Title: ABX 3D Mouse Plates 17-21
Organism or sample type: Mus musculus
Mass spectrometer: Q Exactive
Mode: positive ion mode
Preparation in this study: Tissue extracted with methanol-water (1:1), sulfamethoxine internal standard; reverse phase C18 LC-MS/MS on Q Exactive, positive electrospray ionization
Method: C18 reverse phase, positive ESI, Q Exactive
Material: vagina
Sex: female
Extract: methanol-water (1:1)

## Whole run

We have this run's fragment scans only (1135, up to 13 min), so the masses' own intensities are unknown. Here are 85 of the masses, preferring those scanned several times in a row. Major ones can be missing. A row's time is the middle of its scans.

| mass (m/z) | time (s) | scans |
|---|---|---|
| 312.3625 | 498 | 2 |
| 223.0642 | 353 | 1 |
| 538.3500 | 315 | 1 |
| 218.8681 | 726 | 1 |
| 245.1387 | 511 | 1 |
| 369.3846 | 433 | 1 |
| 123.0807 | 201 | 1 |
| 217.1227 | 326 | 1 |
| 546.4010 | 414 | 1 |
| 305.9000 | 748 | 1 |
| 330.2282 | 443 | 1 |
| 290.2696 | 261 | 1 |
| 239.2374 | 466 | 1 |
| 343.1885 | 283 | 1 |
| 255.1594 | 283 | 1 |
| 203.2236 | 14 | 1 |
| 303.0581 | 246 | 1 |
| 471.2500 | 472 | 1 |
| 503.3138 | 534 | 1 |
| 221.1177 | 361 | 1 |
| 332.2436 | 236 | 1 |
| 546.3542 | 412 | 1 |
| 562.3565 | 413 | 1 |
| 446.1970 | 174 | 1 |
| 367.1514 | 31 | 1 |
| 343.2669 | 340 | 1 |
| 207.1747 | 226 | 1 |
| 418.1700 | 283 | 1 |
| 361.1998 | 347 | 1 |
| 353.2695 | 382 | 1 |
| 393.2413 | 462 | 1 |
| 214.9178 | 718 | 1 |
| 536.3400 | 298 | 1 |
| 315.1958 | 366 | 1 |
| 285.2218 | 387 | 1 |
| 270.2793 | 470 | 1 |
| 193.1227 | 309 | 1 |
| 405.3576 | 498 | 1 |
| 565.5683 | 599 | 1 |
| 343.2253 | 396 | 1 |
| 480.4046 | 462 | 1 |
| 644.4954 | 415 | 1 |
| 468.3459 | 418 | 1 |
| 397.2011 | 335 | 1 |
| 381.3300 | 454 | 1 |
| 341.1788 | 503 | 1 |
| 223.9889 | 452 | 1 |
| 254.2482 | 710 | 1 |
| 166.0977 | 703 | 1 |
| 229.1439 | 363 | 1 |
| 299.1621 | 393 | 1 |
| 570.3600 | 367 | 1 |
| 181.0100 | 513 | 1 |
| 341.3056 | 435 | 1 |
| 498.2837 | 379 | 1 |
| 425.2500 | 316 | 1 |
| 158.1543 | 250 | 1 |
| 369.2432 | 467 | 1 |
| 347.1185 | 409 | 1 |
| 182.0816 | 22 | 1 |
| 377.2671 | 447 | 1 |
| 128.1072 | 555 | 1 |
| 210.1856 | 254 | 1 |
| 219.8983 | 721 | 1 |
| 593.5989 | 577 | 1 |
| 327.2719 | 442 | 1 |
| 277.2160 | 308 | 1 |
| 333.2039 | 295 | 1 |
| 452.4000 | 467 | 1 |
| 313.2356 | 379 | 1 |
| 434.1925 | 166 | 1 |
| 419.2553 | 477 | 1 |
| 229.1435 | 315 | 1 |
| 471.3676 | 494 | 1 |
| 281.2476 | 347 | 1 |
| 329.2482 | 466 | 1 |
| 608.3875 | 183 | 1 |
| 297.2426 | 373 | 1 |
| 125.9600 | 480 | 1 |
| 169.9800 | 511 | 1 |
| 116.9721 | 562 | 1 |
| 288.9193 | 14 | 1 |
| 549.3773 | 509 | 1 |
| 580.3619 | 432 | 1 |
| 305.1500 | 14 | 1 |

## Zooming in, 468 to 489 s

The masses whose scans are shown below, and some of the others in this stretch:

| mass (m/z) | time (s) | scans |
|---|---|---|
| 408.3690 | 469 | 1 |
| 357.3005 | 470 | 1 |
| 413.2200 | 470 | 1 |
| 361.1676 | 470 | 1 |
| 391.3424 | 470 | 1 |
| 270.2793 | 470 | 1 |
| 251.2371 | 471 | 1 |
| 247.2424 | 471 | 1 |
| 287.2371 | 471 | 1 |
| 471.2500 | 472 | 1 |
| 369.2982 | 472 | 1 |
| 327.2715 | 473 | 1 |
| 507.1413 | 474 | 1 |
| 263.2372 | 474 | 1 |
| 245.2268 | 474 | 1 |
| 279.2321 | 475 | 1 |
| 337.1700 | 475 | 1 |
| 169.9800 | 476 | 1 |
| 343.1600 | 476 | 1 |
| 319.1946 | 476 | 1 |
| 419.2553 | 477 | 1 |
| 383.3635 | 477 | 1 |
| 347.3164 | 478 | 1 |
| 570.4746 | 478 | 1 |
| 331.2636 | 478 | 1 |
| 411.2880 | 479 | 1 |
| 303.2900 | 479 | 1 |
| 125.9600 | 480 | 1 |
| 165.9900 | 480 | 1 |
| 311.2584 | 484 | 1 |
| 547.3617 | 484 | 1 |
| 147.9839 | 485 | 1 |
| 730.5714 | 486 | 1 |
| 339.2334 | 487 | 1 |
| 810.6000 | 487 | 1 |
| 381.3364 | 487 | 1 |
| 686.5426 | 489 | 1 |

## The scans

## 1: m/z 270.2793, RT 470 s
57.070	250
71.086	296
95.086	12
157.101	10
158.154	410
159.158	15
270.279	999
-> Assigned product ions: 158.154 C9H20NO+, 71.086 C5H11+, 57.070 C4H9+. Ion C17H36NO+, likely [M+H]+ of C17H35NO; structure open.
Chance of each structure for C17H35NO [M+H]+:
0.28 N,N-bis(2-ethylhexyl)formamide, CCCCC(CC)CN(C=O)CC(CC)CCCC
0.06 N,N-dioctylformamide, CCCCCCCCN(C=O)CCCCCCCC
0.04 N-octylnonanamide, CCCCCCCCNC(=O)CCCCCCCC
0.62 not listed

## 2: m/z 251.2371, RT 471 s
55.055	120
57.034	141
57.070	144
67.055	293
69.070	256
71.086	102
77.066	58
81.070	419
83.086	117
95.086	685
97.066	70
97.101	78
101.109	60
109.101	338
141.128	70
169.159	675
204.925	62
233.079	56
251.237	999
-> Fragment formulas: 169.159 C11H21O+, 95.086 C7H11+. The ion is C17H31O+.

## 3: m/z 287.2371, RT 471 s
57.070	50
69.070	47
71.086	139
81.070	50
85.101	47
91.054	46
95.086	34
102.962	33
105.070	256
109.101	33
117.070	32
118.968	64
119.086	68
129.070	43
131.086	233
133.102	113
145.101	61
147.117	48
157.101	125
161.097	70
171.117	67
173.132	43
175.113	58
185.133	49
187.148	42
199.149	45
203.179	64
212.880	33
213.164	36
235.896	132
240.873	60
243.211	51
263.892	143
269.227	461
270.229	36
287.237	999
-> Assigned product ions: 269.227 C20H29+, 105.070 C8H9+. The ion is C20H31O+.

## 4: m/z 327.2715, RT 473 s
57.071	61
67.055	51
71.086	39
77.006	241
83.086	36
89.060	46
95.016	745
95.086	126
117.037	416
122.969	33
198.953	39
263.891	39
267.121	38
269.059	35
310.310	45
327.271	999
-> Low-mass fragments fit 95.086 C7H11+, 89.060 C4H9O2+, 71.086 C5H11+, 67.055 C5H7+, 57.071 C4H9+.

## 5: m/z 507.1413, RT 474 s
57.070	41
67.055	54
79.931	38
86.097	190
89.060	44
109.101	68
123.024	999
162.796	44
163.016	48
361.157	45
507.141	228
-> Low-mass fragments fit 109.101 C8H13+, 86.097 C5H12N+, 67.055 C5H7+. Often a marker: 86.097 (leucine or isoleucine immonium); isomers are possible.

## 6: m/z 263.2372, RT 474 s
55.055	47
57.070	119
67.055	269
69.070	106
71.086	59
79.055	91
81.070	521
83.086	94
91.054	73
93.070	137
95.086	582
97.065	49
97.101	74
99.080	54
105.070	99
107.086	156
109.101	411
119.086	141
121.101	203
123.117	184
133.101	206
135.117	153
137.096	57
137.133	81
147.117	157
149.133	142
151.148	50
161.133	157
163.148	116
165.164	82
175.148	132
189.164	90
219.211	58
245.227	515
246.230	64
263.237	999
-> Fragment formulas: 245.227 C18H29+, 109.101 C8H13+, 95.086 C7H11+, 81.070 C6H9+. The ion is C18H31O+. Likely class: Fatty Acyls. May be an in-source fragment.

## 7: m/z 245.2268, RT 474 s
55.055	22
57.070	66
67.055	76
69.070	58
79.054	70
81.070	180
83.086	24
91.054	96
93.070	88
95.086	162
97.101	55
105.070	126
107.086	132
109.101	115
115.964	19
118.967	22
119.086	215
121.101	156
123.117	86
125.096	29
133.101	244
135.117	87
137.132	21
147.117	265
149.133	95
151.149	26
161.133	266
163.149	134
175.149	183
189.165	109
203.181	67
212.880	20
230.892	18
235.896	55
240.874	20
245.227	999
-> Assigned product ions: 161.133 C12H17+, 147.117 C11H15+. The ion is C18H29+. May be an in-source fragment.

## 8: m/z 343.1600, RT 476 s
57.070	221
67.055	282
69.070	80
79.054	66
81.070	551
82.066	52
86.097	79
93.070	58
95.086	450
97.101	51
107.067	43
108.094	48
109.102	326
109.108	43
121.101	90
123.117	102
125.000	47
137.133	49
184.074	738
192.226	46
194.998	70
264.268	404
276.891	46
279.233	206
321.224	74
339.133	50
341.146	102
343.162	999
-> Low-mass fragments fit 109.102 C8H13+, 95.086 C7H11+, 81.070 C6H9+, 67.055 C5H7+, 57.070 C4H9+.

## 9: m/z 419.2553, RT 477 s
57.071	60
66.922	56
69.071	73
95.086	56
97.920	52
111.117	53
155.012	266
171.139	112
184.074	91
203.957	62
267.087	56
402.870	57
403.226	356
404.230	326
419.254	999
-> Ion C26H36NaO3+, likely [M+Na]+ of C26H36O3; structure open. Another ion of the same compound would help confirm this.

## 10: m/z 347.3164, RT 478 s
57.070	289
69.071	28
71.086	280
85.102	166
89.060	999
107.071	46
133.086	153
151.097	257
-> Peaks explained: 151.097 C6H15O4+, 71.086 C5H11+, 57.070 C4H9+. [M+H]+ of C20H42O4; probably 2-[2-(2-tetradecoxyethoxy)ethoxy]ethanol, CCCCCCCCCCCCCCOCCOCCOCCO or a near isomer. Likely class: Organooxygen compounds.

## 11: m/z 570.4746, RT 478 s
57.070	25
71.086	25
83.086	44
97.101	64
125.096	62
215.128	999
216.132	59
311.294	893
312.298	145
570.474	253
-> Ranked ion formulas (unconfirmed): C33H64NO6+ 0.89. Assuming C33H64NO6+: fragments: 311.294 C20H39O2+, 215.128 C11H19O4+, 125.096 C8H13O+, 97.101 C7H13+, 83.086 C6H11+.

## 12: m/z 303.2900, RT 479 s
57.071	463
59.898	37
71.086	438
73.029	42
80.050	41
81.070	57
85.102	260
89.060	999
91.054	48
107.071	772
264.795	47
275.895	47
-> Fragment formulas: 107.071 C4H11O3+, 57.071 C4H9+. [M+H]+ of C18H38O3; a weak lead is 2-(2-tetradecoxyethoxy)ethanol, CCCCCCCCCCCCCCOCCOCCO or something close to it.

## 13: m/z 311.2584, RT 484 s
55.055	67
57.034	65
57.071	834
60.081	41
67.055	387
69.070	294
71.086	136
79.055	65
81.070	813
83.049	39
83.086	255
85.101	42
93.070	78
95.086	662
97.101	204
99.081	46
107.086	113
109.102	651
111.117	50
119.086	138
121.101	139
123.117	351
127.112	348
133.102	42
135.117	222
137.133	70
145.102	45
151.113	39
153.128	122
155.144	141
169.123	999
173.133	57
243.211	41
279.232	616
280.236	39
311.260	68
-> Fragment formulas: 169.123 C10H17O2+, 95.086 C7H11+, 81.070 C6H9+, 57.071 C4H9+. The ion is C19H35O3+.

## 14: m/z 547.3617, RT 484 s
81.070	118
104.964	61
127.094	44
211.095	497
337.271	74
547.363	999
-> Ion C30H52NaO7+, likely [M+Na]+ of C30H52O7; structure open. This scan alone may not settle the call.

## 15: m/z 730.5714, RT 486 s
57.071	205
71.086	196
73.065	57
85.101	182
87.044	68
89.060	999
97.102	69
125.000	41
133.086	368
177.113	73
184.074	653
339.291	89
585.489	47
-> Low-mass fragments fit 133.086 C6H13O3+, 89.060 C4H9O2+, 85.101 C6H13+, 71.086 C5H11+, 57.071 C4H9+. Often a marker: 133.086 (polyethylene glycol unit), 89.060 (polyethylene glycol unit); isomers are possible.

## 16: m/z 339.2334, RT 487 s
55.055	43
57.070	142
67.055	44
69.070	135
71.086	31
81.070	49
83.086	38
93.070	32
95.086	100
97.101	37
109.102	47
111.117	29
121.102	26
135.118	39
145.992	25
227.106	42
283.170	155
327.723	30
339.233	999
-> Neutral losses: C4H8 to 283.170. Ranked ion formulas (unconfirmed): C23H31O2+ 0.67. Assuming C23H31O2+: peaks explained: 283.170 C19H23O2+, 69.070 C5H9+, 57.070 C4H9+.

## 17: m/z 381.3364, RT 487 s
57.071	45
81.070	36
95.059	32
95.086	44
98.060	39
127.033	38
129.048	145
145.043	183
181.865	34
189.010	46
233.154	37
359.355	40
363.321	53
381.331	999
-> Low-mass fragments fit 95.086 C7H11+, 81.070 C6H9+, 57.071 C4H9+.

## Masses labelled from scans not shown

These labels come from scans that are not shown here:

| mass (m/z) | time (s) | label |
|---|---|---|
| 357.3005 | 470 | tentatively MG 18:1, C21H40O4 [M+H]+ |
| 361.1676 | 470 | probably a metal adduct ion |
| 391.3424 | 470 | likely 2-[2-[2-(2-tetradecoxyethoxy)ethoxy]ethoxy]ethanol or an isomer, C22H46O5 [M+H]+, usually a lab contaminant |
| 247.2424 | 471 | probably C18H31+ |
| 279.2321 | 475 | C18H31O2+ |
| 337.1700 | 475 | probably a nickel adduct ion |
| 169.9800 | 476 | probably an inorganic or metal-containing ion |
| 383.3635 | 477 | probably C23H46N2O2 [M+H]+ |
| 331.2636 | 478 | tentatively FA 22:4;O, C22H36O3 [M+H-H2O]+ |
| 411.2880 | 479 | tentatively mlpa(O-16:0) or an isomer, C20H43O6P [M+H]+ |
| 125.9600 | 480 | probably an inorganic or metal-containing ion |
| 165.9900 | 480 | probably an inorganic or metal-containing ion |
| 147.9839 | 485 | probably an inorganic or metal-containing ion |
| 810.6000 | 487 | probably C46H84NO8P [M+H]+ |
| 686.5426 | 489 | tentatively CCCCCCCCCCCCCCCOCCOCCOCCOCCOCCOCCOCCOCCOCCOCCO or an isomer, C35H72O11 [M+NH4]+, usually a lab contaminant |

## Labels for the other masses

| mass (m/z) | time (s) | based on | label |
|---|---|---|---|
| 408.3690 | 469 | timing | probably [M+NH4]+ of the molecule that gives 391.3424 (C22H46O5), usually a lab contaminant |
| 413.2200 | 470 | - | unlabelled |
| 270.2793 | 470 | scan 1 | probably C17H35NO [M+H]+ |
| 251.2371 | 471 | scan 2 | C17H31O+ |
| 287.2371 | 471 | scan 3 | C20H31O+ |
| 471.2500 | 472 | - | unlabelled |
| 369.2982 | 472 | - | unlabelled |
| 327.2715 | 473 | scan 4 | unlabelled |
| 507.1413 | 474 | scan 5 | unlabelled |
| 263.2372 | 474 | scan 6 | C18H31O+ |
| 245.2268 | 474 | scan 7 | C18H29+ |
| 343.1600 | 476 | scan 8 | unlabelled |
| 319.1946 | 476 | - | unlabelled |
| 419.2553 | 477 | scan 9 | probably C26H36O3 [M+Na]+ |
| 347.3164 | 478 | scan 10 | likely 2-[2-(2-tetradecoxyethoxy)ethoxy]ethanol or an isomer, C20H42O4 [M+H]+, usually a lab contaminant |
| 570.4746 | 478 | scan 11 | unlabelled |
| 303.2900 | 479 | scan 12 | tentatively 2-(2-tetradecoxyethoxy)ethanol or an isomer, C18H38O3 [M+H]+, usually a lab contaminant |
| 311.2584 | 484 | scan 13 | C19H35O3+ |
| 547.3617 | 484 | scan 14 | probably C30H52O7 [M+Na]+ |
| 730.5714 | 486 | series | likely a PEG-type polymer or detergent, one of a series 44.026 Da apart in neutral mass |
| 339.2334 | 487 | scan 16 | unlabelled |
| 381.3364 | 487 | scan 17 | unlabelled |

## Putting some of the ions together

- At 470 s, 2 masses probably come from one molecule, likely 2-[2-[2-(2-tetradecoxyethoxy)ethoxy]ethoxy]ethanol or an isomer (C22H46O5), usually a lab contaminant: 391.3424 [M+H]+ and 408.3690 [M+NH4]+.